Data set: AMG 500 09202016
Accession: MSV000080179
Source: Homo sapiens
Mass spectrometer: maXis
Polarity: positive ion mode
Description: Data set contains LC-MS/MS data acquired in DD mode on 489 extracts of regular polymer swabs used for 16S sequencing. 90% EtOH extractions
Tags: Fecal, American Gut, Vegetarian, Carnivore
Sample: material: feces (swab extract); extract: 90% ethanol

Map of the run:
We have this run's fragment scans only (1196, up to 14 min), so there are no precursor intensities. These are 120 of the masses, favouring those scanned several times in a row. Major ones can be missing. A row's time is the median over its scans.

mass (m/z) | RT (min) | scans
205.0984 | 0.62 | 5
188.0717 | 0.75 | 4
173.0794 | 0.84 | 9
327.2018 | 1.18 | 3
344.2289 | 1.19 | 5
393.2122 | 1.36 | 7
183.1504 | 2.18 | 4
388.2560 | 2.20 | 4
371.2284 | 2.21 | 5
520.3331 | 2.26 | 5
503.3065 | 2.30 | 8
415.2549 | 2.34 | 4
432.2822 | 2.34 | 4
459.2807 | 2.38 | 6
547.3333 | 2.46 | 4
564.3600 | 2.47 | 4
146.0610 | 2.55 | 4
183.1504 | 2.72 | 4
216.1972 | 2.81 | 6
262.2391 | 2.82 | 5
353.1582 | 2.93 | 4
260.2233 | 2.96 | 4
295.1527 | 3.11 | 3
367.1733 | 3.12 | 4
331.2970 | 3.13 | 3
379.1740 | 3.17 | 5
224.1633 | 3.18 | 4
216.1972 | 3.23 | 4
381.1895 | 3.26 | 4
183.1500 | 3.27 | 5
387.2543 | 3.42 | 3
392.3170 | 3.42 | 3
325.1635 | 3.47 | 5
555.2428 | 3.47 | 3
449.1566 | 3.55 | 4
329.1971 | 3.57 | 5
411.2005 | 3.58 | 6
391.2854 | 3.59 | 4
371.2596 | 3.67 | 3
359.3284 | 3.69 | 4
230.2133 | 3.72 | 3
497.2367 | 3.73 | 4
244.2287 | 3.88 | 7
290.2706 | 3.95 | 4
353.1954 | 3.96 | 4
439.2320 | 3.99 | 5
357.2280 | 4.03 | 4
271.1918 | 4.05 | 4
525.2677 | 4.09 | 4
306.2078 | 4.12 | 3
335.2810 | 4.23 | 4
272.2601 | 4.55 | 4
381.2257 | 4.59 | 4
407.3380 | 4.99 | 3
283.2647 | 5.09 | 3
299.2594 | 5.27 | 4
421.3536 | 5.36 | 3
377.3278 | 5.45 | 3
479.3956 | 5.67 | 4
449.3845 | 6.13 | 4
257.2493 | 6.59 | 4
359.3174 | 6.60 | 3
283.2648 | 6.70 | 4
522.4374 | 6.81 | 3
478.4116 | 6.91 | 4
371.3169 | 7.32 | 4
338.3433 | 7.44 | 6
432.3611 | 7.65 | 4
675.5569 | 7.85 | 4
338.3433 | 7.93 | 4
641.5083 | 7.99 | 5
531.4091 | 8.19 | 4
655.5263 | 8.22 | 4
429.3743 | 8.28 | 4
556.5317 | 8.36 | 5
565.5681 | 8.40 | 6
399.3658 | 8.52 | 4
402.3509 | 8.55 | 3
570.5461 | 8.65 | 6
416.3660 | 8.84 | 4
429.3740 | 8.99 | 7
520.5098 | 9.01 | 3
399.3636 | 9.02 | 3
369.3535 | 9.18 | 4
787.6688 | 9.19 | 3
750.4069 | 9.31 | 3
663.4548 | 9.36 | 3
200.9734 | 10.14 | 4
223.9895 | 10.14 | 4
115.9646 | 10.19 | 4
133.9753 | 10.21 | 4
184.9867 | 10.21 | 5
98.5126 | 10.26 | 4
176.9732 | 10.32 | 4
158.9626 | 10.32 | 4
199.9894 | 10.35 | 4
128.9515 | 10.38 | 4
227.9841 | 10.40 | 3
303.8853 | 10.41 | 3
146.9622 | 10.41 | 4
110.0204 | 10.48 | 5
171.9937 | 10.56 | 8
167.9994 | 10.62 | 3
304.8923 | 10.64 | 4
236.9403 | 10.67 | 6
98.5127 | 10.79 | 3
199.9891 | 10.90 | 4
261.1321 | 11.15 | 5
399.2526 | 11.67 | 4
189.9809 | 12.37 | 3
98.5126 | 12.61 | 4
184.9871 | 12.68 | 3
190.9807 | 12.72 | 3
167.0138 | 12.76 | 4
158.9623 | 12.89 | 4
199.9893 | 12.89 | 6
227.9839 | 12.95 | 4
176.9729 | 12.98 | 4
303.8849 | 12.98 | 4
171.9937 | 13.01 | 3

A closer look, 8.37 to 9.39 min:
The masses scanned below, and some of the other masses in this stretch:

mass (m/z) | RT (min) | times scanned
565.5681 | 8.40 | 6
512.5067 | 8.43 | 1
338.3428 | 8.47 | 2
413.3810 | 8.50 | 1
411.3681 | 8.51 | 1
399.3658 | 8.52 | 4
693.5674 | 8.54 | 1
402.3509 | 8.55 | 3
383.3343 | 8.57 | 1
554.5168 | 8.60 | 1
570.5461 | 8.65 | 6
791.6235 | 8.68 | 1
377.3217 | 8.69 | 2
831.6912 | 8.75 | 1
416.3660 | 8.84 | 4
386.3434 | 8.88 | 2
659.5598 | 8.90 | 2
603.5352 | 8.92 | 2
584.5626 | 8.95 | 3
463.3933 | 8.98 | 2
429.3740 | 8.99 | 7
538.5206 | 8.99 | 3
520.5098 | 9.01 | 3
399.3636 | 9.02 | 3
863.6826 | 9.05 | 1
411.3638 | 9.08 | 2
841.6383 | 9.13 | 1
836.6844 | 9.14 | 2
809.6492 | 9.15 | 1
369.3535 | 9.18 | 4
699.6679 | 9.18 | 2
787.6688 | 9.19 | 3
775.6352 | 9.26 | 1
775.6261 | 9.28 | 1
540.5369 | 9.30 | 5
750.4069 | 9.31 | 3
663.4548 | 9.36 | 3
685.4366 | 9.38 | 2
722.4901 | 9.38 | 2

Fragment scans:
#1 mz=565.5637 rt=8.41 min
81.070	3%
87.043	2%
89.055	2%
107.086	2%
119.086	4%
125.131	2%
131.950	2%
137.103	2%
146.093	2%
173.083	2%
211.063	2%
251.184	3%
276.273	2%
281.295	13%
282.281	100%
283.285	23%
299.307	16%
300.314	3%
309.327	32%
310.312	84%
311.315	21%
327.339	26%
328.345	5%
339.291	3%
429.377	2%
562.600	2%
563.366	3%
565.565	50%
[M+H]+ of C36H72N2O2; probably N-[2-(hexadecanoylamino)ethyl]octadecanamide, CCCCCCCCCCCCCCCCCC(=O)NCCNC(=O)CCCCCCCCCCCCCCC or a near isomer. Estimated probability 0.72.
Annotated peaks:
  565.565 = C36H73N2O2+ precursor
  327.339 = C20H43N2O+
  310.312 = C20H40NO+
  309.327 = C20H41N2+
  299.307 = C18H39N2O+
  282.281 = C18H36NO+
  281.295 = C18H37N2+

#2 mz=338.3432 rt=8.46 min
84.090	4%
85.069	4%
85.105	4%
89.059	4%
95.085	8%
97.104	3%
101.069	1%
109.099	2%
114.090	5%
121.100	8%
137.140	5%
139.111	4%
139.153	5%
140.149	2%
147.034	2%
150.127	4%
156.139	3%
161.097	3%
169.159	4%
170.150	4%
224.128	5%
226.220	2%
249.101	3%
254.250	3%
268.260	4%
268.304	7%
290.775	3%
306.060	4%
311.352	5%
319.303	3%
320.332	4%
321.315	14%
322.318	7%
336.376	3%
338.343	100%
Tentative composition C22H44NO+.

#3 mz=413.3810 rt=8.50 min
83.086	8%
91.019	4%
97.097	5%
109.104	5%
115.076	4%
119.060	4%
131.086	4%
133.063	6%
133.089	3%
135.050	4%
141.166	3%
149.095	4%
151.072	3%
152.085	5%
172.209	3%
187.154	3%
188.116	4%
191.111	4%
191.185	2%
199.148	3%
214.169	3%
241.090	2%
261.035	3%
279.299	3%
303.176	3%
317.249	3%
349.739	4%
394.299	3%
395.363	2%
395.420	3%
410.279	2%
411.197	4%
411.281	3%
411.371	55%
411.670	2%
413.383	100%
Small ions: 131.086 C10H11+, 83.086 C6H11+. No formula scored well. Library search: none.

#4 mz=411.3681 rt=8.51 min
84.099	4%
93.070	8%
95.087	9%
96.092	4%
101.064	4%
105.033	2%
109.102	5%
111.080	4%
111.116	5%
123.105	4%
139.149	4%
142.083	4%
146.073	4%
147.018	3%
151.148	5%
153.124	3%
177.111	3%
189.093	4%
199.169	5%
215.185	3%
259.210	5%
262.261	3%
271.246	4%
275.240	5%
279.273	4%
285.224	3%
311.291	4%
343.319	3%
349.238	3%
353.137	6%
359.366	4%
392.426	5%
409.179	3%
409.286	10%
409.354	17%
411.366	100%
Tentative composition C29H47O+. This scan alone may not settle the call.

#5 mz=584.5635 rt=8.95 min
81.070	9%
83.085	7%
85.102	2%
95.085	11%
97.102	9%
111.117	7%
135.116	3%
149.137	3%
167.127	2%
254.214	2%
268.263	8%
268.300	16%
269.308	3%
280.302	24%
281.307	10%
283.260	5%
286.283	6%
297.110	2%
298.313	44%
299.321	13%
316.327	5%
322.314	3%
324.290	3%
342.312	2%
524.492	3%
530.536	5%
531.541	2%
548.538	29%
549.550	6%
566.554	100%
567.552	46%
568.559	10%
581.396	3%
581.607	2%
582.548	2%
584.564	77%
Ion C36H74NO4+, likely [M+H]+ of C36H73NO4; structure open. Estimated probability 0.98.
Annotated peaks:
  584.564 = C36H74NO4+ precursor
  566.554 = C36H72NO3+ loss of H2O
  548.538 = C36H70NO2+ loss of 2 H2O
  530.536 = C36H68NO+ loss of 3 H2O
  298.313 = C19H40NO+
  280.302 = C19H38N+
  268.300 = C18H38N+
  268.263 = C17H34NO+
  111.117 = C8H15+
  97.102 = C7H13+
  95.085 = C7H11+
  83.085 = C6H11+
  81.070 = C6H9+

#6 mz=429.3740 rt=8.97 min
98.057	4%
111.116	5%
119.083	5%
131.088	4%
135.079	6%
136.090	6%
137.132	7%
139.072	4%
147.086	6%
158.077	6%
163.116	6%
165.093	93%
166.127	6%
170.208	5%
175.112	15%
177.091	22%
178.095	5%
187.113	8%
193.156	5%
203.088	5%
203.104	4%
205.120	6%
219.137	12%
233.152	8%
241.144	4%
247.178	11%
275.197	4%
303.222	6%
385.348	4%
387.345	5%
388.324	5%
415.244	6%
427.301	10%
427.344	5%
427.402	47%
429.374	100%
The ion is C29H49O2+. Estimated probability 0.93.
Annotated peaks:
  429.374 = C29H49O2+ precursor
  385.348 = C27H45O+ loss of C2H4O
  233.152 = C15H21O2+ loss of C14H28
  219.137 = C14H19O2+
  187.113 = C13H15O+
  177.091 = C11H13O2+
  175.112 = C12H15O+
  165.093 = C10H13O2+
  137.132 = C10H17+
  111.116 = C8H15+

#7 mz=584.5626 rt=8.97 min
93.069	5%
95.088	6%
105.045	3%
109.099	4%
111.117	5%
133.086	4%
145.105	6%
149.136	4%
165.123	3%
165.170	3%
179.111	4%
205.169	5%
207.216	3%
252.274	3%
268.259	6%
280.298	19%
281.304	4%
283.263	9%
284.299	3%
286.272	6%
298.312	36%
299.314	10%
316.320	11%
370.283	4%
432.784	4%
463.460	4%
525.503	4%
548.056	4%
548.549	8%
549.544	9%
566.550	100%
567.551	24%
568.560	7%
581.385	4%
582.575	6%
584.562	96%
Ion C36H74NO4+, likely [M+H]+ of C36H73NO4; structure open. Estimated probability 0.94. Class: Sphingolipids.
Annotated peaks:
  584.562 = C36H74NO4+ precursor
  566.550 = C36H72NO3+ loss of H2O
  316.320 = C19H42NO2+
  298.312 = C19H40NO+
  286.272 = C17H36NO2+
  283.263 = C18H35O2+
  280.298 = C19H38N+
  111.117 = C8H15+
  93.069 = C7H9+

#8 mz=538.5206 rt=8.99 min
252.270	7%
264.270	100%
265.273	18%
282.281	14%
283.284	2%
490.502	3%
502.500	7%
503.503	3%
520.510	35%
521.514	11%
Fragments are those of a ceramide. Mass fits Cer 18:1;O2/16:0, C34H67NO3, as [M+H]+.
Annotated peaks:
  520.510 = C34H66NO2+ loss of H2O
  502.500 = C34H64NO+ loss of 2 H2O
  282.281 = C18H36NO+
  264.270 = C18H34N+
  252.270 = C17H34N+

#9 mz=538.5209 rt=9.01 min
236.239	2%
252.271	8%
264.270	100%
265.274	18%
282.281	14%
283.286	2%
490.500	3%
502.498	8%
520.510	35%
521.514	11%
[M+H]+ of Cer 18:1;O2/16:0, C34H67NO3 (rule-based lipid annotation).
Annotated peaks:
  520.510 = C34H66NO2+ loss of H2O
  502.498 = C34H64NO+ loss of 2 H2O
  282.281 = C18H36NO+
  264.270 = C18H34N+
  252.271 = C17H34N+

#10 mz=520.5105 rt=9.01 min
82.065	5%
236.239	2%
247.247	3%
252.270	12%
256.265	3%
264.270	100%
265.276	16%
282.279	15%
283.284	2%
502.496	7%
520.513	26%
Elutes with scan 8, and the two masses fit one molecule, C34H67NO3, as [M+H]+ there and [M+H-H2O]+ here. So this ion is probably C34H66NO2+.
Annotated peaks:
  520.513 = C34H66NO2+ precursor
  502.496 = C34H64NO+ loss of H2O
  282.279 = C18H36NO+
  264.270 = C18H34N+
  252.270 = C17H34N+
  82.065 = C5H8N+

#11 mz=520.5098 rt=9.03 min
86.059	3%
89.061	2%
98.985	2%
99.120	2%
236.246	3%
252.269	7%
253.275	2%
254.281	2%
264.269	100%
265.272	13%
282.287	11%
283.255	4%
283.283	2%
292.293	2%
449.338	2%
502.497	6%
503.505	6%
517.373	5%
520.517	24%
Comes out with scan 8, and together they fit one molecule, C34H67NO3, as [M+H]+ there and [M+H-H2O]+ here. So this ion is probably C34H66NO2+.
Annotated peaks:
  520.517 = C34H66NO2+ precursor
  502.497 = C34H64NO+ loss of H2O
  264.269 = C18H34N+
  252.269 = C17H34N+

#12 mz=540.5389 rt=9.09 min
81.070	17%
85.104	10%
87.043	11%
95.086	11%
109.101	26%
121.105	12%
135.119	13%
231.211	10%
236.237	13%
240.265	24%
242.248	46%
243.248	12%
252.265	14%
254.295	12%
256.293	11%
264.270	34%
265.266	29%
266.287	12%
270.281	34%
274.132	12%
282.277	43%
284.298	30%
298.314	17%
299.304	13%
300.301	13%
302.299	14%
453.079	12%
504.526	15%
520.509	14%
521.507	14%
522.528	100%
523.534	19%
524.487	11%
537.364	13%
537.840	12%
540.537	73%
Tentative composition C34H70NO3+. Estimated probability 0.59.
Annotated peaks:
  540.537 = C34H70NO3+ precursor
  522.528 = C34H68NO2+ loss of H2O
  298.314 = C19H40NO+
  284.298 = C18H38NO+
  282.277 = C18H36NO+
  270.281 = C17H36NO+
  266.287 = C18H36N+
  264.270 = C18H34N+
  242.248 = C15H32NO+
  236.237 = C16H30N+
  231.211 = C17H27+
  135.119 = C10H15+
  109.101 = C8H13+
  95.086 = C7H11+
  87.043 = C4H7O2+
  81.070 = C6H9+

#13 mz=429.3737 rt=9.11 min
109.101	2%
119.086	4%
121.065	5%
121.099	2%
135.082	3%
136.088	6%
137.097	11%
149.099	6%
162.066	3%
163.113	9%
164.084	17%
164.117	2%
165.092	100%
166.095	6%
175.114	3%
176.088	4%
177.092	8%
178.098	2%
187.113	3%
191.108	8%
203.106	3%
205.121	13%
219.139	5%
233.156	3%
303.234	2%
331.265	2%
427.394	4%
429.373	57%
Ion C29H49O2+, likely [M+H]+ of C29H48O2; structure open. Estimated probability 0.73. Class: Prenol lipids.
Annotated peaks:
  429.373 = C29H49O2+ precursor
  219.139 = C14H19O2+
  205.121 = C13H17O2+
  191.108 = C12H15O2+
  177.092 = C11H13O2+
  165.092 = C10H13O2+
  163.113 = C11H15O+
  137.097 = C9H13O+
  121.065 = C8H9O+

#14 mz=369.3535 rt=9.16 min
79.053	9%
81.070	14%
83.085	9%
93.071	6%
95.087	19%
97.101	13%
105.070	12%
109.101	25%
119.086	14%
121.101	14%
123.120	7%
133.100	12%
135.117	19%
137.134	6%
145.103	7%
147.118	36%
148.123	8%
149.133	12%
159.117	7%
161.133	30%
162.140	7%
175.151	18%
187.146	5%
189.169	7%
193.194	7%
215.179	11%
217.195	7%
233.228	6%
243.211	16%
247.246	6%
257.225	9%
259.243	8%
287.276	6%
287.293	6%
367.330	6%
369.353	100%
The ion is C27H45+. Estimated probability 1.00. Class: Steroids and steroid derivatives.
Annotated peaks:
  369.353 = C27H45+ precursor
  287.276 = C21H35+ loss of C6H10
  259.243 = C19H31+ loss of C8H14
  257.225 = C19H29+ loss of C8H16
  243.211 = C18H27+ loss of C9H18
  233.228 = C17H29+ loss of C10H16
  217.195 = C16H25+ loss of C11H20
  215.179 = C16H23+ loss of C11H22
  193.194 = C14H25+ loss of C13H20
  175.151 = C13H19+ loss of C14H26
  161.133 = C12H17+
  159.117 = C12H15+
  149.133 = C11H17+
  147.118 = C11H15+
  145.103 = C11H13+
  137.134 = C10H17+
  135.117 = C10H15+
  133.100 = C10H13+
  121.101 = C9H13+
  119.086 = C9H11+
  109.101 = C8H13+
  105.070 = C8H9+
  97.101 = C7H13+
  95.087 = C7H11+
  93.071 = C7H9+
  83.085 = C6H11+
  81.070 = C6H9+
  79.053 = C6H7+

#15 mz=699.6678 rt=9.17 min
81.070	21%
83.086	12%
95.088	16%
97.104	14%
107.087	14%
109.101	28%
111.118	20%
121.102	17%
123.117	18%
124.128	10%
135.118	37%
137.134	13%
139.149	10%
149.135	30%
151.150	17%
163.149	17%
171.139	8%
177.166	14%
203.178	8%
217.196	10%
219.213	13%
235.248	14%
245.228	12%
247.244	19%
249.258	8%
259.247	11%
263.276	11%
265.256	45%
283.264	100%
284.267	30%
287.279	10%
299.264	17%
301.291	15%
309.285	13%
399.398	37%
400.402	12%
Small ions: 151.150 C11H19+, 139.149 C10H19+, 137.134 C10H17+, 135.118 C10H15+, 121.102 C9H13+, 111.118 C8H15+, 107.087 C8H11+, 83.086 C6H11+. Candidate ion formulas, none certain: C42H87N2O5+, score 0.09. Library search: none.

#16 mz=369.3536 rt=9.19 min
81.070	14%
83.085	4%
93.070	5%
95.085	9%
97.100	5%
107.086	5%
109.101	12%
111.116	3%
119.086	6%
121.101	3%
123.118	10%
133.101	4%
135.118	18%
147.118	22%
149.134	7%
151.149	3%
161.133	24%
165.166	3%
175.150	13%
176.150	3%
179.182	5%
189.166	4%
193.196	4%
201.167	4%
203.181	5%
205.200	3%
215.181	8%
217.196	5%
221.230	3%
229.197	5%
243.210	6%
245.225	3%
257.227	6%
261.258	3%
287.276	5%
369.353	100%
The ion is C27H45+. Estimated probability 1.00. Class: Steroids and steroid derivatives.
Annotated peaks:
  369.353 = C27H45+ precursor
  287.276 = C21H35+ loss of C6H10
  261.258 = C19H33+ loss of C8H12
  257.227 = C19H29+ loss of C8H16
  245.225 = C18H29+ loss of C9H16
  243.210 = C18H27+ loss of C9H18
  229.197 = C17H25+ loss of C10H20
  217.196 = C16H25+ loss of C11H20
  215.181 = C16H23+ loss of C11H22
  203.181 = C15H23+ loss of C12H22
  193.196 = C14H25+ loss of C13H20
  189.166 = C14H21+ loss of C13H24
  179.182 = C13H23+ loss of C14H22
  175.150 = C13H19+ loss of C14H26
  165.166 = C12H21+
  161.133 = C12H17+
  151.149 = C11H19+
  149.134 = C11H17+
  147.118 = C11H15+
  135.118 = C10H15+
  133.101 = C10H13+
  123.118 = C9H15+
  121.101 = C9H13+
  119.086 = C9H11+
  111.116 = C8H15+
  109.101 = C8H13+
  107.086 = C8H11+
  97.100 = C7H13+
  95.085 = C7H11+
  93.070 = C7H9+
  83.085 = C6H11+
  81.070 = C6H9+

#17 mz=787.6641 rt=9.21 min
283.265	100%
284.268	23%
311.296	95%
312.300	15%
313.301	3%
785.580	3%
[M+H]+ of C46H90O9; a weak lead is CCCCCCCCCCCCCCCCCC(=O)OCCOCCOCCOCCOCCOCCOC(=O)CCCCCCCCCCCCCCC or something close to it. Estimated probability 0.65.
Annotated peaks:
  311.296 = C20H39O2+
  283.265 = C18H35O2+

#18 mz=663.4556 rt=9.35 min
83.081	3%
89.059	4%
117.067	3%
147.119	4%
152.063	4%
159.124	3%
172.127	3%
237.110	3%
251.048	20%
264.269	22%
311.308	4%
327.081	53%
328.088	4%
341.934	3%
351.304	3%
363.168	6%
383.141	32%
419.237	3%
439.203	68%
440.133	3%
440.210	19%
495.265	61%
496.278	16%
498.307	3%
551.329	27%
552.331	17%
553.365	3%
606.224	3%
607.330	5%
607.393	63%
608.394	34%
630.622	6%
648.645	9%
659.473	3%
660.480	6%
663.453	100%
C42H63O4P, [M+H]+: Tris(2,4-di-tert-butylphenyl)phosphate or an isomer (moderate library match). CC(C)(C)c1ccc(OP(=O)(Oc2ccc(C(C)(C)C)cc2C(C)(C)C)Oc2ccc(C(C)(C)C)cc2C(C)(C)C)c(C(C)(C)C)c1. Belongs to Organic acids and derivatives > Organic phosphoric acids and derivatives.
Annotated peaks:
  663.453 = C42H64O4P+ precursor
  607.393 = C38H56O4P+ loss of C4H8
  551.329 = C34H48O4P+ loss of C8H16
  495.265 = C30H40O4P+ loss of C12H24
  439.203 = C26H32O4P+
  383.141 = C22H24O4P+

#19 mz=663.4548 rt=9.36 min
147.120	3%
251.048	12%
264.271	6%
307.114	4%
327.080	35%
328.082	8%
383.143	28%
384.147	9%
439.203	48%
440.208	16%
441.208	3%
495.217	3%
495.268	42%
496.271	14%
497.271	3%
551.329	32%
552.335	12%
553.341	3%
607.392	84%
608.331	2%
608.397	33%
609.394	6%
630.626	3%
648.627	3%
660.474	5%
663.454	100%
Tris(2,4-di-tert-butylphenyl)phosphate, C42H63O4P, [M+H]+, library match (level 2). SMILES CC(C)(C)c1ccc(OP(=O)(Oc2ccc(C(C)(C)C)cc2C(C)(C)C)Oc2ccc(C(C)(C)C)cc2C(C)(C)C)c(C(C)(C)C)c1.
Annotated peaks:
  663.454 = C42H64O4P+ precursor
  607.392 = C38H56O4P+ loss of C4H8
  551.329 = C34H48O4P+ loss of C8H16
  495.268 = C30H40O4P+ loss of C12H24
  439.203 = C26H32O4P+
  383.143 = C22H24O4P+

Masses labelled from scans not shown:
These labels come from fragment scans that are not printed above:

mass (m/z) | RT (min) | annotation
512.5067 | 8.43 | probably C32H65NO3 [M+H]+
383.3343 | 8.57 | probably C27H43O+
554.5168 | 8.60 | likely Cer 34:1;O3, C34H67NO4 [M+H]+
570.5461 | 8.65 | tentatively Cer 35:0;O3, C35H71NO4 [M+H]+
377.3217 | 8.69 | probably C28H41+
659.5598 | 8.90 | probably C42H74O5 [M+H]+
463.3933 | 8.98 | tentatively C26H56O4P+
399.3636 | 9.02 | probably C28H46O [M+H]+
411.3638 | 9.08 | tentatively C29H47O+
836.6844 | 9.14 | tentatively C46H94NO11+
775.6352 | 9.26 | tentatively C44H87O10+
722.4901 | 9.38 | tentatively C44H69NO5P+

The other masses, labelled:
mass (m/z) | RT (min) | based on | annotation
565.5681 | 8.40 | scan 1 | likely N-[2-(hexadecanoylamino)ethyl]octadecanamide or an isomer, C36H72N2O2 [M+H]+, usually a lab contaminant
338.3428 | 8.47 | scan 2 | tentatively C22H44NO+
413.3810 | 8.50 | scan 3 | no label
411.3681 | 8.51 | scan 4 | tentatively C29H47O+
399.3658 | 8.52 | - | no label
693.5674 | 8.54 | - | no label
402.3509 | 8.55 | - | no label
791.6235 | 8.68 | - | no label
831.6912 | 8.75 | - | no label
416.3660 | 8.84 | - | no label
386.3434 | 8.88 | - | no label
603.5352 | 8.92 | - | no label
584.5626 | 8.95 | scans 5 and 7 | probably C36H73NO4 [M+H]+
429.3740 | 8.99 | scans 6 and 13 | probably C29H48O2 [M+H]+
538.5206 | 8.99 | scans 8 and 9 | Cer 18:1;O2/16:0, C34H67NO3 [M+H]+
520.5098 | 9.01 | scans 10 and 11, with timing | probably [M+H-H2O]+ of the molecule that gives 538.5206 (Cer 18:1;O2/16:0)
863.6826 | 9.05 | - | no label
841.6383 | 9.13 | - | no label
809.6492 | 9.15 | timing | probably [M+Na]+ of the molecule that gives 787.6688 (C46H90O9), usually a lab contaminant
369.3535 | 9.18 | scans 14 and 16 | C27H45+
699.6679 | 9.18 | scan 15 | no label
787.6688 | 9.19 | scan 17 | tentatively CCCCCCCCCCCCCCCCCC(=O)OCCOCCOCCOCCOCCOCCOC(=O)CCCCCCCCCCCCCCC or an isomer, C46H90O9 [M+H]+, usually a lab contaminant
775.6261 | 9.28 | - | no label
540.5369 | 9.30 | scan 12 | tentatively C34H70NO3+
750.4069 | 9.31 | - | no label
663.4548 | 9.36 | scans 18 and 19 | putatively Tris(2,4-di-tert-butylphenyl)phosphate, C42H63O4P [M+H]+, usually a lab contaminant
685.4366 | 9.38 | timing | probably [M+Na]+ of the molecule that gives 663.4548 (putatively Tris(2,4-di-tert-butylphenyl)phosphate), usually a lab contaminant

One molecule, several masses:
- At 8.99 min, 2 masses probably come from one molecule, Cer 18:1;O2/16:0 (C34H67NO3): 538.5206 [M+H]+ and 520.5098 [M+H-H2O]+.
- At 9.19 min, 2 masses probably come from one molecule, tentatively CCCCCCCCCCCCCCCCCC(=O)OCCOCCOCCOCCOCCOCCOC(=O)CCCCCCCCCCCCCCC or an isomer (C46H90O9), usually a lab contaminant: 787.6688 [M+H]+ and 809.6492 [M+Na]+.
- At 9.36 min, 2 masses probably come from one molecule, putatively Tris(2,4-di-tert-butylphenyl)phosphate (C42H63O4P), usually a lab contaminant: 663.4548 [M+H]+ and 685.4366 [M+Na]+.